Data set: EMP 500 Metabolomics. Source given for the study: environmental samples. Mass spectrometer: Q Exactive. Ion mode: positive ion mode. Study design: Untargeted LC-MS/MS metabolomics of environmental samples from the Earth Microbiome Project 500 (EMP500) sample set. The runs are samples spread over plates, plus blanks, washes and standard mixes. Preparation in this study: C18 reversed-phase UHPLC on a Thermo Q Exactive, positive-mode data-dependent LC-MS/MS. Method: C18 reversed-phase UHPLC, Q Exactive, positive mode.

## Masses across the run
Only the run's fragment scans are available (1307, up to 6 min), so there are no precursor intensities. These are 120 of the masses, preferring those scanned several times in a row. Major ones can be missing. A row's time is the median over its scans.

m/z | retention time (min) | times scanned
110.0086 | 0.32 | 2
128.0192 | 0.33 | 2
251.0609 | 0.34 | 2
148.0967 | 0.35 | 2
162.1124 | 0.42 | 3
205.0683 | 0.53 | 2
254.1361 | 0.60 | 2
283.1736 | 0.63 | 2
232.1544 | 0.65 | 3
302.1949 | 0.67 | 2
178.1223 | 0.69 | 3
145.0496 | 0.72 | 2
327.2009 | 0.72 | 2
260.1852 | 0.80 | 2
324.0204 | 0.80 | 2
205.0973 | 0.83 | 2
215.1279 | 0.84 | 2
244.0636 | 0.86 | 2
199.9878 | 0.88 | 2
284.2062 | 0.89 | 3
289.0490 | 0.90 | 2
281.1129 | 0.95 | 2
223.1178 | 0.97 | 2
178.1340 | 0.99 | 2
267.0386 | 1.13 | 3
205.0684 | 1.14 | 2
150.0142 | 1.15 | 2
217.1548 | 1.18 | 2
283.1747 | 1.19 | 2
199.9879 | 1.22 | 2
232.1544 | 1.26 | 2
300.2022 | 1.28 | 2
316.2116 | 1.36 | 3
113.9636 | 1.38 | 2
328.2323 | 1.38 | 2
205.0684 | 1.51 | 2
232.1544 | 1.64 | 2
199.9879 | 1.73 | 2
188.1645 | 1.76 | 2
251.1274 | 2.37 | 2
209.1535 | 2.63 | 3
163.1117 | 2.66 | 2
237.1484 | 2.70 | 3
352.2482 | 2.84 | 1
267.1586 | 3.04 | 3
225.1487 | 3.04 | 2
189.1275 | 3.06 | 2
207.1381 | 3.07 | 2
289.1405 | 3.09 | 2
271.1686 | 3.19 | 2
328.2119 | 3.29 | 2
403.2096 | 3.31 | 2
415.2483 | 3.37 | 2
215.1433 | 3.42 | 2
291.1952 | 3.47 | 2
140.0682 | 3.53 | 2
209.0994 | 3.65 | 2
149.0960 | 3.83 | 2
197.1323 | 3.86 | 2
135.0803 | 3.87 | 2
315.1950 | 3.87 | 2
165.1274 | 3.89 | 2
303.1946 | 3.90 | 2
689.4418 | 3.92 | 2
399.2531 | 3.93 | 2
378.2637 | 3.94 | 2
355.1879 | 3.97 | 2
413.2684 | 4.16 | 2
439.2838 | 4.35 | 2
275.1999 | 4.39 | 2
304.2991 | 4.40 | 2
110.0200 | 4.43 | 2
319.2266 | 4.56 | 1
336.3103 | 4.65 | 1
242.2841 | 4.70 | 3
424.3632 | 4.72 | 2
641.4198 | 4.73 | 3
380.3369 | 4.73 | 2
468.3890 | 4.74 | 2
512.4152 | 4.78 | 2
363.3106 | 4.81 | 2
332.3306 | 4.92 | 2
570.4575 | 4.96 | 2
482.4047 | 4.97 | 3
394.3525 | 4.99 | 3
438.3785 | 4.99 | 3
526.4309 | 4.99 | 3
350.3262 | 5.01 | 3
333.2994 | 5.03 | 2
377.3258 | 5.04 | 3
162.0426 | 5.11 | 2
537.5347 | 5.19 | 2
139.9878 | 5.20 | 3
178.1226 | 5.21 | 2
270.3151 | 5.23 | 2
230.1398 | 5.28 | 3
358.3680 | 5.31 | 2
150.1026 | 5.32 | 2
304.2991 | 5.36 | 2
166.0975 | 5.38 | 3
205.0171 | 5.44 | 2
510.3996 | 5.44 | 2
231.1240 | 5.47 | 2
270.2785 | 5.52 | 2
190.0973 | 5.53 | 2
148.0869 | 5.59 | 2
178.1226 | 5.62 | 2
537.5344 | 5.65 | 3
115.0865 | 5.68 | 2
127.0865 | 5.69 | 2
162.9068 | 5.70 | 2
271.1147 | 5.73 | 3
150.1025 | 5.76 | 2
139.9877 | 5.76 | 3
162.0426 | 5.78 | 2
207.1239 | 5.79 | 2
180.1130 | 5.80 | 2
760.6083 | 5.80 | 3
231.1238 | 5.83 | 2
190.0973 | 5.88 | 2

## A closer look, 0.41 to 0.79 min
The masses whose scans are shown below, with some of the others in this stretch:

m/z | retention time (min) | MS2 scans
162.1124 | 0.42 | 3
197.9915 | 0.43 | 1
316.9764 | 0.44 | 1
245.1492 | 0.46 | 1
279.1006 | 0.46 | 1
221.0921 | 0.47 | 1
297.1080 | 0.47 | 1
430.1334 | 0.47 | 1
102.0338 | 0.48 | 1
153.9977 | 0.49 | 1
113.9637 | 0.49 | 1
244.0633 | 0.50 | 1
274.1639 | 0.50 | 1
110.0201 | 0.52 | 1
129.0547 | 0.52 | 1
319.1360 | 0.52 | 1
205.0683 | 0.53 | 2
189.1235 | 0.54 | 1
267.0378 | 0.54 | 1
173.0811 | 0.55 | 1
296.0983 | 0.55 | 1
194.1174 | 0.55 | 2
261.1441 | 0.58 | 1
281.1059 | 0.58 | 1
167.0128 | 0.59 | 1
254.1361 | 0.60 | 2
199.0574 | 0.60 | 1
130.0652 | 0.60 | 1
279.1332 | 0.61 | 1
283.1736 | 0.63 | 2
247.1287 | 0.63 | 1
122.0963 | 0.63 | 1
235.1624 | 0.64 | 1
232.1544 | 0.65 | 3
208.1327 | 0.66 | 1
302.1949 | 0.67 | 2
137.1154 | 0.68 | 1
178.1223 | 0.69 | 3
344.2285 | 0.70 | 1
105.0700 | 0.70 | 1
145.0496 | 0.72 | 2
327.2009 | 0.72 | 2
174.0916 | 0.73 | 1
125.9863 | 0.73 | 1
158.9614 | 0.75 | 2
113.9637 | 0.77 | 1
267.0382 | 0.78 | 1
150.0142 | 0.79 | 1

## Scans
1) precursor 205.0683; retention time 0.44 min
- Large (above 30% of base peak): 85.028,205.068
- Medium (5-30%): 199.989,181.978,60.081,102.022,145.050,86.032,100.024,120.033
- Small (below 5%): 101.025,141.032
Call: Likely Mannitol, OCC(O)C(O)C(O)C(O)CO or a close isomer (C6H14O6, [M+Na]+). A better scan would help confirm this. Confidence 0.83.
Peak assignments:
85.028 C4H5O2+
145.050 C6H9O4+
205.068 C6H14NaO6+ precursor

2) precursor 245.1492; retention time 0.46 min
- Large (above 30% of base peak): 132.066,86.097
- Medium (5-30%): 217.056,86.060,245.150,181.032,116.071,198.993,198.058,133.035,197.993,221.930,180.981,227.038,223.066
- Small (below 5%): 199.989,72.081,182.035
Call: Ion formula probably C11H21N2O4+. This spectrum alone may not be enough to confirm it. Confidence 0.65.
Ranked candidates for C11H20N2O4 [M+H]+:
hexanoylglutamine, CCCCCC(=O)NC(CCC(N)=O)C(=O)O, p=22%
something else, p=78%
Peak assignments:
72.081 C4H10N+
86.060 C4H8NO+
86.097 C5H12N+
116.071 C5H10NO2+
132.066 C5H10NO3+
245.150 C11H21N2O4+ precursor

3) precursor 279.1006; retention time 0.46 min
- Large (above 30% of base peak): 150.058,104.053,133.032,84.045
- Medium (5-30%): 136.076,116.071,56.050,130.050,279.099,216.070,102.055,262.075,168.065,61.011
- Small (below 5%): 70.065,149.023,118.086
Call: Neutral formula C10H18N2O5S ([M+H]+); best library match gamma-Glutamylmethionine, SMILES CSCCC(NC(=O)CCC(N)C(=O)O)C(=O)O.
Peak assignments:
56.050 C3H6N+
61.011 C2H5S+
84.045 C4H6NO+
102.055 C4H8NO2+ from *CCC(N)C(=O)O
104.053 C4H10NS+
130.050 C5H8NO3+ from *C(=O)CCC(N)C(=O)O
133.032 C5H9O2S+ from *C(CCSC)C(=O)O
150.058 C5H12NO2S+ from *NC(CCSC)C(=O)O
168.065 C8H10NO3+
216.070 C9H14NO3S+
262.075 C10H16NO5S+
279.099 C10H19N2O5S+ precursor

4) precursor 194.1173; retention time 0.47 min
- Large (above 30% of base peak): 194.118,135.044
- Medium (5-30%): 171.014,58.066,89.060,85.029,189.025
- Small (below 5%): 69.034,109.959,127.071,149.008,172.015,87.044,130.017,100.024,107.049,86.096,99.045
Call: Ion C11H16NO2+, likely [M+H]+ of C11H15NO2; structure open. Confidence 0.81.
Peak assignments:
58.066 C3H8N+
69.034 C4H5O+
85.029 C4H5O2+
86.096 C5H12N+
87.044 C4H7O2+
99.045 C5H7O2+
107.049 C7H7O+
135.044 C8H7O2+
194.118 C11H16NO2+ precursor

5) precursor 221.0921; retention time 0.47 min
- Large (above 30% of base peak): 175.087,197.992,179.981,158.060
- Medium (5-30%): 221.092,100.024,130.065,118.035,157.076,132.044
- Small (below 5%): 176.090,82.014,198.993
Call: Ion C11H13N2O3+, likely [M+H]+ of C11H12N2O3; structure open. Confidence 0.85.
Ranked candidates for C11H12N2O3 [M+H]+:
Oxindolylalanine, NC(CC1C(=O)Nc2ccccc21)C(=O)O, p=44%
O=C(O)C1CC2c3ccccc3NOC2N1, p=7%
O=C(O)C1CC2c3ccccc3NC2N1O, p=6%
something else, p=43%
Peak assignments:
130.065 C9H8N+
132.044 C8H6NO+
157.076 C10H9N2+
158.060 C10H8NO+
175.087 C10H11N2O+
221.092 C11H13N2O3+ precursor

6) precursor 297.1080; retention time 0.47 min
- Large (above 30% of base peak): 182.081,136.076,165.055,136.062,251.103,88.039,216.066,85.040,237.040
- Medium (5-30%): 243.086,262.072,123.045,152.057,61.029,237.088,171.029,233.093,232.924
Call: Likely Aspartyltyrosine, NC(CC(=O)O)C(=O)NC(Cc1ccc(O)cc1)C(=O)O or a close isomer (C13H16N2O6, [M+H]+). Confidence 0.79.
Peak assignments:
61.029 C2H5O2+
85.040 C3H5N2O+
88.039 C3H6NO2+
123.045 C7H7O2+
136.062 C7H8N2O+•
136.076 C8H10NO+
152.057 C7H8N2O2+•
165.055 C9H9O3+
171.029 C7H7O5+
182.081 C9H12NO3+
216.066 C12H10NO3+
233.093 C12H13N2O3+
237.040 C11H9O6+
237.088 C11H13N2O4+
243.086 C11H15O6+
251.103 C12H15N2O4+
262.072 C13H12NO5+

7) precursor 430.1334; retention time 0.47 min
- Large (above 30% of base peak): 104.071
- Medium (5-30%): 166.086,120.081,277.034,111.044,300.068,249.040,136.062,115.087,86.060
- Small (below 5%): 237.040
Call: Formula candidates: C23H20N5O2S+, score 0.12. Fragments with one fitting formula: 120.081 C8H10N+, 115.087 C5H11N2O+, 111.044 C6H7O2+, 104.071 C4H10NO2+, 86.060 C4H8NO+. Commonly read as 120.081 (phenylalanine immonium), though other structures fit.

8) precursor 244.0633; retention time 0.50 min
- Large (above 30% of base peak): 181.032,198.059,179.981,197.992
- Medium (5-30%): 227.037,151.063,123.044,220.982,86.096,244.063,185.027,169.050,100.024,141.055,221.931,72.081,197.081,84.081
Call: Ion C10H14NO4S+, likely [M+H]+ of C10H13NO4S; structure open. Confidence 0.82.
Peak assignments:
72.081 C4H10N+
84.081 C5H10N+
123.044 C7H7O2+
141.055 C7H9O3+
151.063 C8H9NO2+•
169.050 C8H9O4+
181.032 C9H9O2S+
185.027 C8H9O3S+
197.081 C10H13O4+
198.059 C9H12NO2S+
227.037 C10H11O4S+
244.063 C10H14NO4S+ precursor

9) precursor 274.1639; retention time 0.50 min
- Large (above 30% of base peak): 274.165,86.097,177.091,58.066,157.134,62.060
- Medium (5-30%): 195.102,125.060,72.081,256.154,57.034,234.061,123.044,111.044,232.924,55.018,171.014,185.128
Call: Formula candidates: C13H24NO5+, score 0.84. If right, neutral C13H23NO5, [M+H]+. If C13H24NO5+: fragment formulas: 256.154 C13H22NO4+, 195.102 C11H15O3+, 177.091 C11H13O2+, 125.060 C7H9O2+, 123.044 C7H7O2+, 111.044 C6H7O2+, 86.097 C5H12N+, 72.081 C4H10N+, 62.060 C2H8NO+, 58.066 C3H8N+, 57.034 C3H5O+, 55.018 C3H3O+. Mass differences fit H2O to 256.154.

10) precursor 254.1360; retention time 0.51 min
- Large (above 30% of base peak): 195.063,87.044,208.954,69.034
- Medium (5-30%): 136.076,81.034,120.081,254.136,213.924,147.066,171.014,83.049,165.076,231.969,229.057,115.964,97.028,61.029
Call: A weak lead: CAR 4:0, C11H21NO4, [M+Na]+. This ion alone may not settle the call. Confidence 0.64.
Peak assignments:
61.029 C2H5O2+
69.034 C4H5O+
81.034 C5H5O+
83.049 C5H7O+
87.044 C4H7O2+
97.028 C5H5O2+
120.081 C8H10N+
136.076 C8H10NO+
147.066 C6H11O4+
195.063 C8H12NaO4+
254.136 C11H21NNaO4+ precursor

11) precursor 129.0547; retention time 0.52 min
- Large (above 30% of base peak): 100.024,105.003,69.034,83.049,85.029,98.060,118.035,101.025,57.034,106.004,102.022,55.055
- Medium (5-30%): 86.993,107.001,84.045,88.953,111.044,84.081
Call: Mass differences fit H2O to 111.044, CH2O2 to 83.049, C2H4O2 to 69.034, C2H2O3 to 55.055. Fragments with one fitting formula: 111.044 C6H7O2+, 85.029 C4H5O2+, 84.045 C4H6NO+, 83.049 C5H7O+, 69.034 C4H5O+, 57.034 C3H5O+, 55.055 C4H7+. Commonly read as 84.045 (glutamate or glutamine fragment), though other structures fit.

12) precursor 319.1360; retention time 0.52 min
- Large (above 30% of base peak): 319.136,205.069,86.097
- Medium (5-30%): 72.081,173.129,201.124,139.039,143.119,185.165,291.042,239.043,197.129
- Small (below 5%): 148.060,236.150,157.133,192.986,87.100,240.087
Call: Fragments with one fitting formula: 139.039 C7H7O3+, 86.097 C5H12N+, 72.081 C4H10N+. Commonly read as 86.097 (leucine or isoleucine immonium), though other structures fit.

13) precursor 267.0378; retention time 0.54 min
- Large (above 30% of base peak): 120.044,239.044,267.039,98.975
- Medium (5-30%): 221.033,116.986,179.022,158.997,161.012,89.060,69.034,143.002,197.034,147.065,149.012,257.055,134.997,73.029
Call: Reads as metal adduct ion. Confidence 0.75.

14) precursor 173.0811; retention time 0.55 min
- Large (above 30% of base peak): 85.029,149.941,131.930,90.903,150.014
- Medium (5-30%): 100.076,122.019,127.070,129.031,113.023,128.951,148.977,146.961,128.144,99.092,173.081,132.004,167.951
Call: Ion formula probably C8H13O4+. Possibly formed in the source. Some main peaks are unassigned, so the spectrum may be mixed.

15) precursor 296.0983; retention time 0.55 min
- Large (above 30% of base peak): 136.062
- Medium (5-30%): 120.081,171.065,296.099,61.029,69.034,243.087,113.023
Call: Ion C11H14N5O5+, likely [M+H]+ of C11H13N5O5; structure open. Confidence 0.95.
Peak assignments:
61.029 C2H5O2+
69.034 C4H5O+
113.023 C5H5O3+
120.081 C8H10N+
136.062 C5H6N5+
171.065 C8H11O4+
296.099 C11H14N5O5+ precursor

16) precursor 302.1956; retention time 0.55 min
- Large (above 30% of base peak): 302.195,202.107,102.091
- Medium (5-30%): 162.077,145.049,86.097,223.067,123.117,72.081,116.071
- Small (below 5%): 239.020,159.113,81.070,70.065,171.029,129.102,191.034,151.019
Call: [M+H]+ of C15H27NO5; best candidate, uncertain: CC1(C)CC(O)CC(C)(C)N1CCOC(=O)CCC(=O)O. Confidence 0.56.
Ranked candidates for C15H27NO5 [M+H]+:
CC1(C)CC(O)CC(C)(C)N1CCOC(=O)CCC(=O)O, p=56%
CC1(C)CC(OC(=O)CCC(=O)O)CC(C)(C)N1CCO, p=5%
something else, p=39%
Peak assignments:
70.065 C4H8N+
72.081 C4H10N+
81.070 C6H9+
86.097 C5H12N+
102.091 C5H12NO+
116.071 C5H10NO2+
123.117 C9H15+
145.049 C6H9O4+
162.077 C6H12NO4+
202.107 C9H16NO4+
302.195 C15H28NO5+ precursor

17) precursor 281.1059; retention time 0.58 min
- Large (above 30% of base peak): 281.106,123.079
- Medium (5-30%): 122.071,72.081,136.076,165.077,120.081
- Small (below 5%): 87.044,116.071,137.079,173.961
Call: [M+H]+ of C12H16N4O2S; best candidate, uncertain: Cc1ncc(Cn2c(C)c(CCO)sc2=O)c(N)n1. Confidence 0.51.
Ranked candidates:
Cc1ncc(Cn2c(C)c(CCO)sc2=O)c(N)n1 as [M+H]+, p=51%
Cc1ncc(C[n+]2csc(CCOO)c2C)c(N)n1 as [M]+, p=6%
CC1=C(CCO)S(=O)C=[N+]1Cc1cnc(C)nc1N as [M]+, p=4%
Cc1ncc(C[n+]2csc(C(O)CO)c2C)c(N)n1 as [M]+, p=3%
something else, p=36%
Peak assignments:
72.081 C4H10N+
87.044 C4H7O2+
116.071 C5H10NO2+
120.081 C8H10N+
122.071 C6H8N3+
123.079 C6H9N3+•
136.076 C8H10NO+
165.077 C7H9N4O+
281.106 C12H17N4O2S+ precursor

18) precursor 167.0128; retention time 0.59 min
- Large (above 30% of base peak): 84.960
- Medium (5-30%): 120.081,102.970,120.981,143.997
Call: Likely calcium adduct ion: CaC5H7N2O2+. Confidence 0.86.

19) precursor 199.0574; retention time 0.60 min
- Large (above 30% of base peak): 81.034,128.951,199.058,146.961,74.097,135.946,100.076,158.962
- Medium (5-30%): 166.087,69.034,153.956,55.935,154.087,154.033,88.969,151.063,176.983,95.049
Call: Fragments with one fitting formula: 69.034 C4H5O+.

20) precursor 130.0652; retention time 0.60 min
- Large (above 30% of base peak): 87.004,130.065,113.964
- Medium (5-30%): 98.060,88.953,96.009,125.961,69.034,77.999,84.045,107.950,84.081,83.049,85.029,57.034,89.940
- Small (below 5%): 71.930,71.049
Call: Ion formula probably C9H8N+. Possibly formed in the source. Some main peaks are unassigned, so the spectrum may be mixed.

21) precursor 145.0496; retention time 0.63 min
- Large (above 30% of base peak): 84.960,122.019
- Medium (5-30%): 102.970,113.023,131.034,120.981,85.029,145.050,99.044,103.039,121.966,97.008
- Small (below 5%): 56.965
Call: Ion formula probably C6H9O4+. Some main peaks are unassigned, so the spectrum may be mixed.

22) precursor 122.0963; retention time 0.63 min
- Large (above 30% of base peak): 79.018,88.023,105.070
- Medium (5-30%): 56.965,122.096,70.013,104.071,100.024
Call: Composition C8H12N+; not identified further. A better scan would help confirm this. Some main peaks are unassigned, so the spectrum may be mixed.

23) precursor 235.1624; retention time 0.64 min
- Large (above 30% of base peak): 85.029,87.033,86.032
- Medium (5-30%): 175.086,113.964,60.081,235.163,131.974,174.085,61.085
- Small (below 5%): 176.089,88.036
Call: No confident match or formula.

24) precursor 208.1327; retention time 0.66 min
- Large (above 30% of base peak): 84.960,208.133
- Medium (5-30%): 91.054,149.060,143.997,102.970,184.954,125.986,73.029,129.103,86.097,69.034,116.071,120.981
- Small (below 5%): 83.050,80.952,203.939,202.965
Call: Composition C12H18NO2+; not identified further. A better scan would help confirm this.

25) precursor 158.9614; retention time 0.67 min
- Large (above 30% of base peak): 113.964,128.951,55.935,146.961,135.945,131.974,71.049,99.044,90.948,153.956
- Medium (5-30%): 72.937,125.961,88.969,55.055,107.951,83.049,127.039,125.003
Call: Reads as salt cluster ion. Confidence 0.80.

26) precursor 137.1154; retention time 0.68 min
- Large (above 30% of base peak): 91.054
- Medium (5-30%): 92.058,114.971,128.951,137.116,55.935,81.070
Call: No confident match or formula.

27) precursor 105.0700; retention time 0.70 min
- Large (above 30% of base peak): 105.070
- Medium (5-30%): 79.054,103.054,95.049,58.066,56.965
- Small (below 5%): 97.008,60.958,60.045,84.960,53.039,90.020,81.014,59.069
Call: Composition C8H9+; not identified further.

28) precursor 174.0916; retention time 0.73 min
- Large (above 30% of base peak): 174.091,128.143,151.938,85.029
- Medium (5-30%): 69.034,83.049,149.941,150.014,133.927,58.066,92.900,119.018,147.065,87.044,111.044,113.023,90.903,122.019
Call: Ion formula probably C11H12NO+. Some main peaks are unassigned, so the spectrum may be mixed.

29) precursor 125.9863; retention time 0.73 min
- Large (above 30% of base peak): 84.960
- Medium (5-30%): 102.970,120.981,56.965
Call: Likely calcium adduct ion: CaC3H4NO2+. Confidence 0.65.

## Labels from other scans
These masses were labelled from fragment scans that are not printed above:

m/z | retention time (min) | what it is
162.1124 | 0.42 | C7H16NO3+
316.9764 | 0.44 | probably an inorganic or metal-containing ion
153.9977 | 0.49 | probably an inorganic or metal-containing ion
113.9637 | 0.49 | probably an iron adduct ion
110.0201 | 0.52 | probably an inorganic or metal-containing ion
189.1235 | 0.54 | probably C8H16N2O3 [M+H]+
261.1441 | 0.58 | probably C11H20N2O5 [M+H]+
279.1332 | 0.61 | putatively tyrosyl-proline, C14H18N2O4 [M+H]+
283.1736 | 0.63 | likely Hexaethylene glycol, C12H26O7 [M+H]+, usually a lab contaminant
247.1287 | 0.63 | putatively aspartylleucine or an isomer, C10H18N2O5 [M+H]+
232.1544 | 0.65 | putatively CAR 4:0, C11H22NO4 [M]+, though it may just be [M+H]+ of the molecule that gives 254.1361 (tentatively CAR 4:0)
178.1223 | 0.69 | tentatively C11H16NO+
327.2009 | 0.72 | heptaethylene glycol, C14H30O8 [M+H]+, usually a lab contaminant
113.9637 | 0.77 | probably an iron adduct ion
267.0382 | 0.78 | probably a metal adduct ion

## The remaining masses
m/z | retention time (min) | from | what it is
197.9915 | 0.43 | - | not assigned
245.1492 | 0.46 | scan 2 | tentatively C11H21N2O4+
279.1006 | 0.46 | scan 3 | putatively gamma-Glutamylmethionine, C10H18N2O5S [M+H]+
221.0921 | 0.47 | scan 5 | probably C11H12N2O3 [M+H]+
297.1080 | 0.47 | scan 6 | likely Aspartyltyrosine or an isomer, C13H16N2O6 [M+H]+
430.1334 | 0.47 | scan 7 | not assigned
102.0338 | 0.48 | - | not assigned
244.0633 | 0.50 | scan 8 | probably C10H13NO4S [M+H]+
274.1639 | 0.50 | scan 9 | not assigned
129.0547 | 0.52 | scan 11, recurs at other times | not assigned (perhaps background, or a peak's tail)
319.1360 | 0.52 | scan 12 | not assigned
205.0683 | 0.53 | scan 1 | likely Mannitol or an isomer, C6H14O6 [M+Na]+
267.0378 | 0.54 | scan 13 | probably a metal adduct ion
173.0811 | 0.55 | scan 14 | tentatively C8H13O4+ (the spectrum may be mixed)
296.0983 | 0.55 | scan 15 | probably C11H13N5O5 [M+H]+
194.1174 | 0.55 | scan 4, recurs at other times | probably C11H15NO2 [M+H]+ (perhaps background, or a peak's tail)
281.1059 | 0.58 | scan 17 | tentatively Cc1ncc(Cn2c(C)c(CCO)sc2=O)c(N)n1, C12H16N4O2S [M+H]+
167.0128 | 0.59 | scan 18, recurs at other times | probably a calcium adduct ion (perhaps background, or a peak's tail)
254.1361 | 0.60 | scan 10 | tentatively CAR 4:0, C11H21NO4 [M+Na]+
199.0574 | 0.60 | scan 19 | not assigned
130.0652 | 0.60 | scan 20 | tentatively C9H8N+ (the spectrum may be mixed)
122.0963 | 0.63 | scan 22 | probably C8H12N+ (the spectrum may be mixed)
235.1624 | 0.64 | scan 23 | not assigned
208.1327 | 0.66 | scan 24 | probably C12H18NO2+
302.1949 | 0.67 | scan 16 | tentatively CC1(C)CC(O)CC(C)(C)N1CCOC(=O)CCC(=O)O, C15H27NO5 [M+H]+, usually a lab contaminant
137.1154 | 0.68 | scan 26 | not assigned
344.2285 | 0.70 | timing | probably [M+NH4]+ of the molecule that gives 327.2009 (heptaethylene glycol), usually a lab contaminant
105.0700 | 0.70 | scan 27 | probably C8H9+
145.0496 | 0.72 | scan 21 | tentatively C6H9O4+ (the spectrum may be mixed)
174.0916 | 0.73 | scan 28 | tentatively C11H12NO+ (the spectrum may be mixed)
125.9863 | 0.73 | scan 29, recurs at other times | probably a calcium adduct ion (perhaps background, or a peak's tail)
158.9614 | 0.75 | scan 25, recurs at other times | probably a salt cluster ion (perhaps background, or a peak's tail)
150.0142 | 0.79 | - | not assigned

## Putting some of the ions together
- At 0.72 min, 2 masses probably come from one molecule, heptaethylene glycol (C14H30O8), usually a lab contaminant: 327.2009 [M+H]+ and 344.2285 [M+NH4]+.